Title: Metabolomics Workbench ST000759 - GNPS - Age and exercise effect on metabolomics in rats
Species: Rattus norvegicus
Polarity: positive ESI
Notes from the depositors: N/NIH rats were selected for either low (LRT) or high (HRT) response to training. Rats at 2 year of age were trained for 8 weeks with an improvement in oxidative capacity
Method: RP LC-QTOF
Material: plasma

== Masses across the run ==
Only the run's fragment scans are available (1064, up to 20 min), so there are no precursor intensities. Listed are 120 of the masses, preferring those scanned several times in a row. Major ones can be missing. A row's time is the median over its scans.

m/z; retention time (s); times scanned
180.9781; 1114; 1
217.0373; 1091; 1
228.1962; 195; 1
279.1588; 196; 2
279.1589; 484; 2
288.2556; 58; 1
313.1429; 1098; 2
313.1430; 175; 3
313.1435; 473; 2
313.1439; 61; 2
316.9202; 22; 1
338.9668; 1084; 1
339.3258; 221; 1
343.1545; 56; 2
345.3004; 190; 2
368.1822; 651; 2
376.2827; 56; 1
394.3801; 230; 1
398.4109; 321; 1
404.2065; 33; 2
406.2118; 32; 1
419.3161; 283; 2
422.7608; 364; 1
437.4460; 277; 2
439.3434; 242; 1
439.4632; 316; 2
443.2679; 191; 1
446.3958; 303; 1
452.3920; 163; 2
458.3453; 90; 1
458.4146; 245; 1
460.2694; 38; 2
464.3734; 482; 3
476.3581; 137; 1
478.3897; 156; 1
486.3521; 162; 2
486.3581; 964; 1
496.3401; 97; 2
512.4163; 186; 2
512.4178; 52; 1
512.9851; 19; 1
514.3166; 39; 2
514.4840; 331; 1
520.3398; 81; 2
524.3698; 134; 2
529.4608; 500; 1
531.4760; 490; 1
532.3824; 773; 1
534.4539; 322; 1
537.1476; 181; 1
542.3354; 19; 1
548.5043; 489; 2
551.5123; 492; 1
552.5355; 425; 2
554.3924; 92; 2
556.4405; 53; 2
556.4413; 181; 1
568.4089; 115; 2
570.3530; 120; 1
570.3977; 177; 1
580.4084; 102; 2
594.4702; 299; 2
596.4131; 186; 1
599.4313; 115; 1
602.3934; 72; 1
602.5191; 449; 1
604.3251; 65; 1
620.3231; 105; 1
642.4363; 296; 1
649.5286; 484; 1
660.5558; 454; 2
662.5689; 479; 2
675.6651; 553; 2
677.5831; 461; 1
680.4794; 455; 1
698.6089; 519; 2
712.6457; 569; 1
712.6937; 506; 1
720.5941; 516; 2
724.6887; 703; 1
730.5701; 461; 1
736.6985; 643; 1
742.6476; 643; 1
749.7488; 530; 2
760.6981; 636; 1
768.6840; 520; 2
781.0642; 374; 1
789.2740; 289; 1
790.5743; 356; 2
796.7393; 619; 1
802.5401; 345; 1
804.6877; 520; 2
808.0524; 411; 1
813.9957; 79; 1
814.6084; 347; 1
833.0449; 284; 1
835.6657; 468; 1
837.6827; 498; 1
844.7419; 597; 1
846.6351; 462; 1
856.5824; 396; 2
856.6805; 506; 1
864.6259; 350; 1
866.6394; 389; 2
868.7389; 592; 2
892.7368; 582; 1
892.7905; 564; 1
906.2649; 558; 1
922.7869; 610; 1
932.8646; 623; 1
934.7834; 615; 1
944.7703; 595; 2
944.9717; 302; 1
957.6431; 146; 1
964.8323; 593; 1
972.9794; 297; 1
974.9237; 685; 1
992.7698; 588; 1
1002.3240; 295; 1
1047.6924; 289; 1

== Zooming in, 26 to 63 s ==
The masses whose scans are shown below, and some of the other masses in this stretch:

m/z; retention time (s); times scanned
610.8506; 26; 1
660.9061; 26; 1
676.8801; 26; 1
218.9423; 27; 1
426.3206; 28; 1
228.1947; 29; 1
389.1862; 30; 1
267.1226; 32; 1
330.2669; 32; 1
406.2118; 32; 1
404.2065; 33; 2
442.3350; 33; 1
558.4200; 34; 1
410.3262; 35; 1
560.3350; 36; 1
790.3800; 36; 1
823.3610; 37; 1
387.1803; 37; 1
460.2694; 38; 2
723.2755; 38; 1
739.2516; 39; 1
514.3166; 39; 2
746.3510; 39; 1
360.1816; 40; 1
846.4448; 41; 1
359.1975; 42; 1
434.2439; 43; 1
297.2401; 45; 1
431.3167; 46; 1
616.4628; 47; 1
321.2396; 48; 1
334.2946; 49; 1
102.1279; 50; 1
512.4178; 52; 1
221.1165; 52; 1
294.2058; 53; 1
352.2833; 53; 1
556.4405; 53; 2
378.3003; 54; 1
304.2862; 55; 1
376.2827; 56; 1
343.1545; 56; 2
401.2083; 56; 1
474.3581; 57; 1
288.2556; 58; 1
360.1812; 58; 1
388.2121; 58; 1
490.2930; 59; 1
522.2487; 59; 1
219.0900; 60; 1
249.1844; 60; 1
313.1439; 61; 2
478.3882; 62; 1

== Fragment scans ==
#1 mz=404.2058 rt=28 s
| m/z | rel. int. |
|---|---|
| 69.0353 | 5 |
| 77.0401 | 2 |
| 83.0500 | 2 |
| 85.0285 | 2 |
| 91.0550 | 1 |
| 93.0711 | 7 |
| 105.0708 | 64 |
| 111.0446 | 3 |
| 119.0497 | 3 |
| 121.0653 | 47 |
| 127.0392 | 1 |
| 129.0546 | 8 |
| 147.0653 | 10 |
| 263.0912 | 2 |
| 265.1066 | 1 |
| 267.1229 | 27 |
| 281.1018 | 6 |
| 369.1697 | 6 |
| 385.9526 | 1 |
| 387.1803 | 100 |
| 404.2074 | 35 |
C22H30NO6+; most likely C22H26O6 as [M+NH4]+. No structure assigned. Estimated probability 0.99.
Possible structures for C22H26O6 [M+NH4]+ (probability):
0.47 Cc1ccc(C2OC3COC(c4ccc(C)cc4)OC3C(C(O)CO)O2)cc1
0.06 Cc1cccc(C2OC3COC(c4cccc(C)c4)OC3C(C(O)CO)O2)c1
0.05 Cc1ccccc1C1OC2COC(c3ccccc3C)OC2C(C(O)CO)O1
0.04 Cc1ccc(C2OCC(C3OC(c4ccc(C)cc4)OC3C(O)CO)O2)cc1
0.38 none of these
Fragment ions:
93.0711: C7H9+
105.0708: C8H9+
121.0653: C8H9O+
129.0546: C6H9O3+
147.0653: C6H11O4+
267.1229: C14H19O5+
281.1018: C14H17O6+
369.1697: C22H25O5+ (loss of H2O + NH3)
387.1803: C22H27O6+ (loss of NH3)
404.2074: C22H30NO6+ precursor

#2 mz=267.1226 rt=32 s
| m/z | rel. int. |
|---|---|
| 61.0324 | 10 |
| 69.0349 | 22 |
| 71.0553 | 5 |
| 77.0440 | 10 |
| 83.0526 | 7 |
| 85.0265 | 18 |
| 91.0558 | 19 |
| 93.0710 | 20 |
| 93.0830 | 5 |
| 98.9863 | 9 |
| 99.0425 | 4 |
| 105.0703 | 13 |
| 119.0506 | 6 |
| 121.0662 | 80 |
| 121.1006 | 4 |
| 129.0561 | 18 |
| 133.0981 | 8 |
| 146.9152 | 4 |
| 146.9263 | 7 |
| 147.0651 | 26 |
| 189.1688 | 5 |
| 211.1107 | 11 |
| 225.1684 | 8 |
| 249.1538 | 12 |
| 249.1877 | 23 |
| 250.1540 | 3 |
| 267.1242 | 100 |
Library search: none. Formula: undetermined. Precursor loses C6H10O5 to 105.0703. Fragments with one fitting formula: 121.0662 C8H9O+, 105.0703 C8H9+, 93.0710 C7H9+.

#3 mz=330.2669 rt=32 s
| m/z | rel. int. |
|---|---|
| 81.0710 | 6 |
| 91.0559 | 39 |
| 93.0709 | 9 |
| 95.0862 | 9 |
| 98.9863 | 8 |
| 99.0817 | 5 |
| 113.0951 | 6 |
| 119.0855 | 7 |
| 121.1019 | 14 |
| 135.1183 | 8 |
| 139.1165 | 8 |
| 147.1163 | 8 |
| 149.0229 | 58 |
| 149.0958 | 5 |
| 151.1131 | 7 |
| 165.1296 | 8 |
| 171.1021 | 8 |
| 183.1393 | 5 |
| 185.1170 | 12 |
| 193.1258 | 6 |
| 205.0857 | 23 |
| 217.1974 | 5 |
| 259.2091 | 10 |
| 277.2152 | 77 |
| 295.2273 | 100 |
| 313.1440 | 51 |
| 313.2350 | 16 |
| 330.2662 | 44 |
C18H36NO4+; most likely C18H32O4 as [M+NH4]+. No structure assigned. Estimated probability 0.94.
Fragment ions:
81.0710: C6H9+
93.0709: C7H9+
95.0862: C7H11+
99.0817: C6H11O+
113.0951: C7H13O+
119.0855: C9H11+
121.1019: C9H13+
147.1163: C11H15+
149.0958: C10H13O+
151.1131: C10H15O+
171.1021: C9H15O3+
183.1393: C11H19O2+
185.1170: C10H17O3+
277.2152: C18H29O2+ (loss of 2 H2O + NH3)
295.2273: C18H31O3+ (loss of H2O + NH3)
330.2662: C18H36NO4+ precursor

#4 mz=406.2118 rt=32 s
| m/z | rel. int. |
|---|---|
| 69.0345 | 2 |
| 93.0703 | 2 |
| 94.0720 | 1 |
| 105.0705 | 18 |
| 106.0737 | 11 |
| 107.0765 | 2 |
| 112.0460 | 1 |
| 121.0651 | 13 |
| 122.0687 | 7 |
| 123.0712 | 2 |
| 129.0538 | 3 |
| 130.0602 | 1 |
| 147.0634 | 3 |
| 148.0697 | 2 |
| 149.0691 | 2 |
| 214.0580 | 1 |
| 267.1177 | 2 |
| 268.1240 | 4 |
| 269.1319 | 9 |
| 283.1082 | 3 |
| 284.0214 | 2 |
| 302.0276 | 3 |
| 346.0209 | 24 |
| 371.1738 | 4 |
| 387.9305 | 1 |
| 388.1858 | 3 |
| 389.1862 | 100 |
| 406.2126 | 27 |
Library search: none. Tentative formulas, best first: C24H28N3O3+ 0.79; C22H29N3NaO3+ 0.10. Top candidate: [M+H]+ of C24H27N3O3. Under C24H28N3O3+: assigned product ions: 389.1862 C24H25N2O3+, 269.1319 C21H17+, 121.0651 C8H9O+, 105.0705 C8H9+. Precursor loses NH3 to 389.1862.

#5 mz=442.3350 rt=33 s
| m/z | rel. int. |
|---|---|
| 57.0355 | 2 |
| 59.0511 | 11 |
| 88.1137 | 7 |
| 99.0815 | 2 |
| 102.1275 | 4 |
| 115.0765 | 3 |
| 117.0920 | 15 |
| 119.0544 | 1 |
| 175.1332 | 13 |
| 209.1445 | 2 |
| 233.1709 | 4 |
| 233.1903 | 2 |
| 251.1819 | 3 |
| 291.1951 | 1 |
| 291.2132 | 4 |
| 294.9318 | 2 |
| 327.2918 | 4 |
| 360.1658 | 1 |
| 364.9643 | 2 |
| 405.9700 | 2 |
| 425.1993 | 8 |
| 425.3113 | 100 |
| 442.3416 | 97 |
Likely PPG (7), CC(O)COC(C)COC(C)COC(C)COC(C)COC(C)COC(C)CO or a close isomer (C21H44O8, [M+NH4]+). Estimated probability 0.76. Likely class: Organooxygen compounds.
Possible structures for C21H44O8 [M+NH4]+ (probability):
0.40 PPG (7), CC(O)COC(C)COC(C)COC(C)COC(C)COC(C)COC(C)CO
0.07 CC(O)COCC(C)OCC(C)OCC(C)OCC(C)OCC(C)OCC(C)O
0.06 OCCCOCCCOCCCOCCCOCCCOCCCOCCCO
0.47 none of these
Fragment ions:
117.0920: C6H13O2+
175.1332: C9H19O3+
327.2918: C20H39O3+
425.3113: C21H45O8+ (loss of NH3)
442.3416: C21H48NO8+ precursor

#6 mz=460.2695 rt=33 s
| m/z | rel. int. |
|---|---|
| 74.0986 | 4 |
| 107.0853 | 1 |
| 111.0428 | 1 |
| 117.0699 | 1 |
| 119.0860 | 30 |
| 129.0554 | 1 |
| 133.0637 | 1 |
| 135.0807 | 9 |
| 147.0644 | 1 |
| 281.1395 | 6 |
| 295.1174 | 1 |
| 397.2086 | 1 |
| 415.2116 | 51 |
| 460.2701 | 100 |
Tentative composition C26H38NO6+. Estimated probability 0.59.
Fragment ions:
119.0860: C9H11+
135.0807: C9H11O+
281.1395: C15H21O5+
415.2116: C24H31O6+ (loss of C2H7N)
460.2701: C26H38NO6+ precursor

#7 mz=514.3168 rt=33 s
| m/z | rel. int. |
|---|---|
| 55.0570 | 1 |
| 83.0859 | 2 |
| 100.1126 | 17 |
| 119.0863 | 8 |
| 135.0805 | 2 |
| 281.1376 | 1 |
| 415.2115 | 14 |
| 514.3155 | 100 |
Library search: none. Tentative formulas, best first: C30H44NO6+ 0.52. Under C30H44NO6+: fragments: 415.2115 C24H31O6+, 281.1376 C15H21O5+, 135.0805 C9H11O+, 119.0863 C9H11+, 100.1126 C6H14N+, 83.0859 C6H11+.

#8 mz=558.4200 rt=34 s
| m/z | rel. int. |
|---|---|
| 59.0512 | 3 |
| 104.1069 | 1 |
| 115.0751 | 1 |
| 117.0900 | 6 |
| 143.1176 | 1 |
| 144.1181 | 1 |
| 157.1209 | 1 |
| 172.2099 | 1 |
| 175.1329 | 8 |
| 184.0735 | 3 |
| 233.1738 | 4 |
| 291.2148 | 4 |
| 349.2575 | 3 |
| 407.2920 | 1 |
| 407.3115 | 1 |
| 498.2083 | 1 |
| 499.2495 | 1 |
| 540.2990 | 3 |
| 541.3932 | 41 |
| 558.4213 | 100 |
[M+NH4]+ of C27H56O10; best candidate, uncertain: PPG (9), CC(O)COC(C)COC(C)COC(C)COC(C)COC(C)COC(C)COC(C)COC(C)CO. Estimated probability 0.66.
Possible structures for C27H56O10 [M+NH4]+ (probability):
0.66 PPG (9), CC(O)COC(C)COC(C)COC(C)COC(C)COC(C)COC(C)COC(C)COC(C)CO
0.34 none of these
Fragment ions:
117.0900: C6H13O2+
175.1329: C9H19O3+
233.1738: C12H25O4+
291.2148: C15H31O5+
541.3932: C27H57O10+ (loss of NH3)
558.4213: C27H60NO10+ precursor

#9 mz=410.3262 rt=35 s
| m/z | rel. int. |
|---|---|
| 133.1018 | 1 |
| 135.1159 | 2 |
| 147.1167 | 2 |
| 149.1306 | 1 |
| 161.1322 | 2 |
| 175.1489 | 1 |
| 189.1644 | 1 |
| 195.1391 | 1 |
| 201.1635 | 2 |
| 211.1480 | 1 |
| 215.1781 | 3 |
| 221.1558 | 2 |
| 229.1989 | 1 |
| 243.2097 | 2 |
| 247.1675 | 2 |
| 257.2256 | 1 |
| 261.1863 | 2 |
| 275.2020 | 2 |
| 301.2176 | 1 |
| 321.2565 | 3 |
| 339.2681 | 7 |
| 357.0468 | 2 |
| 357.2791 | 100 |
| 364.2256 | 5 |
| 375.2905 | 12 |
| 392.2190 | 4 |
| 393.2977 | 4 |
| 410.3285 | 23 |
ChenoDeoxyCholic acid, CC(CCC(=O)O)C1CCC2C3C(O)CC4CC(O)CCC4(C)C3CCC12C or a close isomer (C24H40O4, [M+NH4]+). Estimated probability 0.96. Likely class: Steroids and steroid derivatives.
Fragment ions:
339.2681: C24H35O+
357.2791: C24H37O2+ (loss of 2 H2O + NH3)
375.2905: C24H39O3+ (loss of H2O + NH3)
393.2977: C24H41O4+ (loss of NH3)
410.3285: C24H44NO4+ precursor

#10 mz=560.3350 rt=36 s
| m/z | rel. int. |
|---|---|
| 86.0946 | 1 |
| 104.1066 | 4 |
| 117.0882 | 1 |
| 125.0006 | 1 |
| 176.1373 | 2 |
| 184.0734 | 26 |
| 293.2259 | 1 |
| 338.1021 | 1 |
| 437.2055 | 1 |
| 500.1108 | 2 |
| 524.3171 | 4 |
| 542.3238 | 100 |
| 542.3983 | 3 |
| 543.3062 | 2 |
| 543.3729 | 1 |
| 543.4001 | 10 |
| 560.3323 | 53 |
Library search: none. Tentative formulas, best first: C28H51NO8P+ 0.78; C33H47NNaO5+ 0.19. Top candidate: [M+H]+ of C28H50NO8P. Under C28H51NO8P+: fragments: 542.3238 C28H49NO7P+, 524.3171 C28H47NO6P+, 184.0734 C5H15NO4P+. Precursor loses H2O to 542.3238.

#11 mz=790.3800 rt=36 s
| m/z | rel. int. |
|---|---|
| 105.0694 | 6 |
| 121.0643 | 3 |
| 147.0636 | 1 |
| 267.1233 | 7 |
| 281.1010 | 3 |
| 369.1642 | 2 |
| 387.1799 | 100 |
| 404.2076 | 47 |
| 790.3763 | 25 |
Elutes with scan 1, and together they fit one molecule, C22H26O6, as [M+NH4]+ there and [2M+NH4]+ here. [2M+NH4]+ of C22H26O6; best candidate, uncertain: Cc1ccc(C2OC3COC(c4ccc(C)cc4)OC3C(C(O)CO)O2)cc1. This ion alone may not settle the call. Estimated probability 0.51.
Fragment ions:
105.0694: C8H9+
267.1233: C14H19O5+
387.1799: C22H27O6+
404.2076: C22H30NO6+
790.3763: C44H56NO12+ precursor

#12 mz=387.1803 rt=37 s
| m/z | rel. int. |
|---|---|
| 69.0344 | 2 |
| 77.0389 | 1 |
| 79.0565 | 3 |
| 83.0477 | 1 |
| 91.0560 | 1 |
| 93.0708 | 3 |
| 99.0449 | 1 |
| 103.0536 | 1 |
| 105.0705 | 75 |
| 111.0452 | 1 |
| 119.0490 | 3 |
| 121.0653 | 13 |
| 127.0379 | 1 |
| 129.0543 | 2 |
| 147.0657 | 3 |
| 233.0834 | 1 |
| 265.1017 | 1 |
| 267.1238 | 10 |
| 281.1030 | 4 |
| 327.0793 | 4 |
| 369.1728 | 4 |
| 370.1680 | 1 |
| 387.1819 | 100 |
Appears at about the same time as scan 11, and together they fit one molecule, C22H26O6, as [2M+NH4]+ there and [M+H]+ here. [M+H]+ of C22H26O6; best candidate, uncertain: Cc1ccc(C2OC3COC(c4ccc(C)cc4)OC3C(C(O)CO)O2)cc1. Estimated probability 0.55.
Possible structures for C22H26O6 [M+H]+ (probability):
0.55 Cc1ccc(C2OC3COC(c4ccc(C)cc4)OC3C(C(O)CO)O2)cc1
0.04 Cc1ccccc1C1(C)OC2COC(c3ccccc3)OC2C(C(O)CO)O1
0.04 Cc1ccc(C2OCC(C3OC(c4ccc(C)cc4)OC3C(O)CO)O2)cc1
0.03 Cc1cccc(C2OC3COC(c4cccc(C)c4)OC3C(C(O)CO)O2)c1
0.34 none of these
Fragment ions:
105.0705: C8H9+
119.0490: C8H7O+
121.0653: C8H9O+
147.0657: C6H11O4+
267.1238: C14H19O5+
281.1030: C14H17O6+
369.1728: C22H25O5+ (loss of H2O)
387.1819: C22H27O6+ precursor

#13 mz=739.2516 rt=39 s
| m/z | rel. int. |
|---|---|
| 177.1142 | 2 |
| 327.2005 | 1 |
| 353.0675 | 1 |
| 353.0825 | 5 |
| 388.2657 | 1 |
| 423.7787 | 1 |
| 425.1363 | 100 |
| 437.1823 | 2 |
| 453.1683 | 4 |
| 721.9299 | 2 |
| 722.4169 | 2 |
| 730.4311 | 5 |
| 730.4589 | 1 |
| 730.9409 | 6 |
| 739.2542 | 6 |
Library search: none. Tentative formulas, best first: C28H43N4O19+ 0.11.

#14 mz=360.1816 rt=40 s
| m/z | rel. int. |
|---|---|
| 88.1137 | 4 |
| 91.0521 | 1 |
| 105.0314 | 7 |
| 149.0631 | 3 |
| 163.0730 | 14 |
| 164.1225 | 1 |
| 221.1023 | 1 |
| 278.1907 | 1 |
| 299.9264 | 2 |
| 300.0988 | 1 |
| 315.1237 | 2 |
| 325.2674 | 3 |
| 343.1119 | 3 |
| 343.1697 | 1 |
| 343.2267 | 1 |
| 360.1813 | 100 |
Tentative composition C20H26NO5+.

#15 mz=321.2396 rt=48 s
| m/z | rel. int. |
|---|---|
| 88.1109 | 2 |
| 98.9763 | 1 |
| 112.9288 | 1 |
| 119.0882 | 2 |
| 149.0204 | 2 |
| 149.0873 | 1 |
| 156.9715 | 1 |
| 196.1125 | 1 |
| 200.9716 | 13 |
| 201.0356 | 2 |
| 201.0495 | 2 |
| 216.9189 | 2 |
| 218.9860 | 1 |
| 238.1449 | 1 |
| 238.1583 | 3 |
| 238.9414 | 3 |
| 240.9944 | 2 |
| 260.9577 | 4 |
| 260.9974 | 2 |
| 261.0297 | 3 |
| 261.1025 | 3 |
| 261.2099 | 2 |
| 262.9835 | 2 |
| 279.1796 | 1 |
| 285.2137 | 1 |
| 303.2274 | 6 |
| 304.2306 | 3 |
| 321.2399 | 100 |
Composition C18H34NaO3+; not identified further. This ion alone may not settle the call.

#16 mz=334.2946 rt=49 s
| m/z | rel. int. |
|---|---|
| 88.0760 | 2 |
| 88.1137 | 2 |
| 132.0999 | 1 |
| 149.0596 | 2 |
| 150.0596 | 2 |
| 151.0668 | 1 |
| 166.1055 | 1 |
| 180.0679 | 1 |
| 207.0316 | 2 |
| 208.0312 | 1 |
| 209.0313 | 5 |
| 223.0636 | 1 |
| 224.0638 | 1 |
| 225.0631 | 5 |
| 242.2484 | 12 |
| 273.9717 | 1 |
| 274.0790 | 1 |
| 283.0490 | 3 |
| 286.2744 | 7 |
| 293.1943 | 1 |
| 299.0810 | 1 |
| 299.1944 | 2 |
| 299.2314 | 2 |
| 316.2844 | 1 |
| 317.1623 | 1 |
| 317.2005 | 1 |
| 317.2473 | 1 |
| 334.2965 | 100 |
Tentative composition C18H40NO4+.

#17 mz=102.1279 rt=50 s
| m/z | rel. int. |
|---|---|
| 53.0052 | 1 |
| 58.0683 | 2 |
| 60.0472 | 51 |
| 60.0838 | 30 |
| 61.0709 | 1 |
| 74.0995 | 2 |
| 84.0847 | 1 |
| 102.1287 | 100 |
Tentative composition C6H16N+.

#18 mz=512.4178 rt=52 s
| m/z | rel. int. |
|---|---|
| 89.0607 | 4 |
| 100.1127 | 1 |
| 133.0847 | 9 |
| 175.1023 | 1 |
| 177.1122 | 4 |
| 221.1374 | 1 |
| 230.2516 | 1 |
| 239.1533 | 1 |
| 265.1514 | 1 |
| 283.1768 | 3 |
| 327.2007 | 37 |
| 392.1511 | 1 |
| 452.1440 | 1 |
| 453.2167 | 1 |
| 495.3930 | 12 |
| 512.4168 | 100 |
C26H58NO8+; most likely C26H54O8 as [M+NH4]+. No structure assigned. Estimated probability 0.97. Likely class: Organooxygen compounds.
Possible structures for C26H54O8 [M+NH4]+ (probability):
0.14 Dodecylheptaglycol, CCCCCCCCCCCCOCCOCCOCCOCCOCCOCCOCCO
0.07 CCCCCCCCCCC(C)OCCOCCOCCOCCOCCOCCOCCO (in silico)
0.06 CCCCCCCC(CCCC)OCCOCCOCCOCCOCCOCCOCCO
0.73 none of these
Fragment ions:
89.0607: C4H9O2+
177.1122: C8H17O4+
283.1768: C12H27O7+
327.2007: C14H31O8+
495.3930: C26H55O8+ (loss of NH3)
512.4168: C26H58NO8+ precursor

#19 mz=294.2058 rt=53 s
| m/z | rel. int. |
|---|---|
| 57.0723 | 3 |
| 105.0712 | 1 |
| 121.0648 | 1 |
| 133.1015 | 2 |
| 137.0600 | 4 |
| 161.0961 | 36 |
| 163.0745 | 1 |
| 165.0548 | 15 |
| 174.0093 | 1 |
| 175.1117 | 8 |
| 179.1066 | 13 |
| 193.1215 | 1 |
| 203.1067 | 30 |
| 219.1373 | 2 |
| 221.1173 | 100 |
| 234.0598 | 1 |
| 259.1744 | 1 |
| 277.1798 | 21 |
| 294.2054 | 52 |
Composition C17H28NO3+; not identified further. Estimated probability 1.00. Likely class: Benzene and substituted derivatives.
Fragment ions:
161.0961: C11H13O+
165.0548: C9H9O3+
175.1117: C12H15O+
179.1066: C11H15O2+
221.1173: C13H17O3+ (loss of C4H11N)
277.1798: C17H25O3+ (loss of NH3)
294.2054: C17H28NO3+ precursor

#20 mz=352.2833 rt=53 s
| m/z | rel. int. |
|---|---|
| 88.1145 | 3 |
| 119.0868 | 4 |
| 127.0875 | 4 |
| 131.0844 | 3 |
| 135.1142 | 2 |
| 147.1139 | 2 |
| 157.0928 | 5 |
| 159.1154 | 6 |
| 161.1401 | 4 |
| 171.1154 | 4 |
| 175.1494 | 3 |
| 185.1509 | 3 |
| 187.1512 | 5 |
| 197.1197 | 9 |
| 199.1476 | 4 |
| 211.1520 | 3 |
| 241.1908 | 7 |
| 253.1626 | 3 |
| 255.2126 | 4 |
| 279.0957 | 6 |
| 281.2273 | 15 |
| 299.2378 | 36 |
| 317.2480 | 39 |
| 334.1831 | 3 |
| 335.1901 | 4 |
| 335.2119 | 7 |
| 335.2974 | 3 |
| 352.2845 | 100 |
Composition C21H38NO3+; not identified further. Estimated probability 0.96. Likely class: Steroids and steroid derivatives.
Possible structures for C21H34O3 [M+NH4]+ (probability):
0.15 CC(=O)C1CCC2C3CC(O)C4CC(O)CCC4(C)C3CCC12C
0.09 5alpha-pregnan-3alpha,11beta-diol-20-one, CC(=O)C1CCC2C3CCC4CC(O)CCC4(C)C3C(O)CC12C
0.05 3alpha,12alpha-Dihydroxy-5beta-pregnan-20-one, CC(=O)C1CCC2C3CCC4CC(O)CCC4(C)C3CC(O)C12C
0.71 none of these
Fragment ions:
119.0868: C9H11+
175.1494: C13H19+
255.2126: C19H27+
281.2273: C21H29+
299.2378: C21H31O+ (loss of 2 H2O + NH3)
317.2480: C21H33O2+ (loss of H2O + NH3)
352.2845: C21H38NO3+ precursor

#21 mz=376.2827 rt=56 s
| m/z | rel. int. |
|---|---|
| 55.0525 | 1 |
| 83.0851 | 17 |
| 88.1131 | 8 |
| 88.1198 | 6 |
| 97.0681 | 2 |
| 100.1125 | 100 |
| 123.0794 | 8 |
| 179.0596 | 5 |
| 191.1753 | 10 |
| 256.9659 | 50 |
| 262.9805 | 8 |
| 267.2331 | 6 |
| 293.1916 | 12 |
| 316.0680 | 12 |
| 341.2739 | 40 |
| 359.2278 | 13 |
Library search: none. Formula: undetermined. Fragments with one fitting formula: 100.1125 C6H14N+, 88.1131 C5H14N+, 83.0851 C6H11+.

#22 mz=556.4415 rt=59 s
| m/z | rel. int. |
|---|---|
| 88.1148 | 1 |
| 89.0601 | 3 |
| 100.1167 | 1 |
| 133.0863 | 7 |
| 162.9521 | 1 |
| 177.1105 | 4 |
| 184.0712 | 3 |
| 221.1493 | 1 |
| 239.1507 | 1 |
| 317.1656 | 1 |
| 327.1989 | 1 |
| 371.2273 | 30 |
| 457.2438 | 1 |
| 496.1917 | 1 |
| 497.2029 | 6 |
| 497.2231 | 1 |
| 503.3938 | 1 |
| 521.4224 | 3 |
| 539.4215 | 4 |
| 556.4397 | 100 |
C28H62NO9+; most likely C28H58O9 as [M+NH4]+. No structure assigned. A better scan would help confirm this. Estimated probability 0.82.
Possible structures for C28H58O9 [M+NH4]+ (probability):
0.38 Octaethylene glycol monododecyl ether, CCCCCCCCCCCCOCCOCCOCCOCCOCCOCCOCCOCCO
0.62 none of these
Fragment ions:
89.0601: C4H9O2+
133.0863: C6H13O3+
371.2273: C16H35O9+
503.3938: C28H55O7+ (loss of 2 H2O + NH3)
556.4397: C28H62NO9+ precursor

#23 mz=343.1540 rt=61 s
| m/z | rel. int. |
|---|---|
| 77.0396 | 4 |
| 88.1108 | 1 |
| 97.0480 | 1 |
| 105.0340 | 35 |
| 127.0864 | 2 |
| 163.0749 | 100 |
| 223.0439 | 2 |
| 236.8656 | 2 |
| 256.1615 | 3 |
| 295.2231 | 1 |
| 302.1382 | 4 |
[M+H]+ of C20H22O5; best candidate, uncertain: Di(propylene glycol) dibenzoate, CC(COCC(C)OC(=O)c1ccccc1)OC(=O)c1ccccc1. Estimated probability 0.69. Likely class: Benzene and substituted derivatives.
Possible structures for C20H22O5 [M+H]+ (probability):
0.69 Di(propylene glycol) dibenzoate, CC(COCC(C)OC(=O)c1ccccc1)OC(=O)c1ccccc1
0.09 2-(2-benzoyloxypropoxy)propyl benzoate, CC(COC(=O)c1ccccc1)OCC(C)OC(=O)c1ccccc1
0.08 3-(3-benzoyloxypropoxy)propyl benzoate, O=C(OCCCOCCCOC(=O)c1ccccc1)c1ccccc1
0.08 2-(1-benzoyloxypropan-2-yloxy)propyl benzoate, CC(COC(=O)c1ccccc1)OC(C)COC(=O)c1ccccc1
0.06 none of these
Fragment ions:
105.0340: C7H5O+
163.0749: C10H11O2+

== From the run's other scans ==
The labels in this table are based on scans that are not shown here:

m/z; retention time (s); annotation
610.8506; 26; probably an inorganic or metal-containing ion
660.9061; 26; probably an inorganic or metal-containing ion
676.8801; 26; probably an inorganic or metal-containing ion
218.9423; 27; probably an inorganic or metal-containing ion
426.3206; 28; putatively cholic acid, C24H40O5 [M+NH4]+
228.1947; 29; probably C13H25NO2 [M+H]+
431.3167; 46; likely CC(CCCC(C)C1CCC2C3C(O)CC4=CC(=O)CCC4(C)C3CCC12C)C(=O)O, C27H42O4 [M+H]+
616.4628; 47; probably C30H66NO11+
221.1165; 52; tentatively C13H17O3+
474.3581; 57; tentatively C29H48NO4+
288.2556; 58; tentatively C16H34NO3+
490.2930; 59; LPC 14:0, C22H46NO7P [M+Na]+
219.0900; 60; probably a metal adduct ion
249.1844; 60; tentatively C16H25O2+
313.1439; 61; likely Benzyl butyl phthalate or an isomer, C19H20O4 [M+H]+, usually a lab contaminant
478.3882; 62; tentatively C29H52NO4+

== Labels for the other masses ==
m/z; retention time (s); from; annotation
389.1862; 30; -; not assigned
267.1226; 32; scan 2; not assigned
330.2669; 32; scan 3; probably C18H32O4 [M+NH4]+
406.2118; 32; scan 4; not assigned
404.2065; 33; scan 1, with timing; probably [M+NH4]+ of the molecule that gives 387.1803 (C22H26O6)
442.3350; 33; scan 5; likely PPG (7) or an isomer, C21H44O8 [M+NH4]+, usually a lab contaminant
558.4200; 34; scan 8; tentatively PPG (9), C27H56O10 [M+NH4]+, usually a lab contaminant
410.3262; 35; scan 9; ChenoDeoxyCholic acid or an isomer, C24H40O4 [M+NH4]+
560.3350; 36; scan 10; not assigned
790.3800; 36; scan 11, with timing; probably [2M+NH4]+ of the molecule that gives 387.1803 (C22H26O6)
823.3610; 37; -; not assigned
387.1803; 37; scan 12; tentatively Cc1ccc(C2OC3COC(c4ccc(C)cc4)OC3C(C(O)CO)O2)cc1, C22H26O6 [M+H]+
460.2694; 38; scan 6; tentatively C26H38NO6+
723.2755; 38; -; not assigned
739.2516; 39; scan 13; not assigned
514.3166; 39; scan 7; not assigned
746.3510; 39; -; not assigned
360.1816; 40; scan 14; tentatively C20H26NO5+
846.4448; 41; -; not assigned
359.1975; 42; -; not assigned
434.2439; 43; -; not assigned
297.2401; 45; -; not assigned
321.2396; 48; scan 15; probably C18H34NaO3+
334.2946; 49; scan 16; tentatively C18H40NO4+
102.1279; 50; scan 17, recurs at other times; tentatively C6H16N+ (perhaps background, or a peak's tail)
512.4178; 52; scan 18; probably C26H54O8 [M+NH4]+
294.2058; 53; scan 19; C17H28NO3+
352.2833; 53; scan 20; C21H38NO3+
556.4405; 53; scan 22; probably C28H58O9 [M+NH4]+
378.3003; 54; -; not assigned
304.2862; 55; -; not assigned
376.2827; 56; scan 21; not assigned
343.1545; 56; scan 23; tentatively Di(propylene glycol) dibenzoate, C20H22O5 [M+H]+, usually a lab contaminant
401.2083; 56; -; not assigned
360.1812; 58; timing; probably [M+NH4]+ of the molecule that gives 343.1545 (tentatively Di(propylene glycol) dibenzoate), usually a lab contaminant
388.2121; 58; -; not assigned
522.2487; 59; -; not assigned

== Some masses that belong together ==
- At 37 s, 3 masses probably come from one molecule, tentatively Cc1ccc(C2OC3COC(c4ccc(C)cc4)OC3C(C(O)CO)O2)cc1 (C22H26O6): 387.1803 [M+H]+, 404.2065 [M+NH4]+ and 790.3800 [2M+NH4]+.
- At 56 s, 2 masses probably come from one molecule, tentatively Di(propylene glycol) dibenzoate (C20H22O5), usually a lab contaminant: 343.1545 [M+H]+ and 360.1812 [M+NH4]+.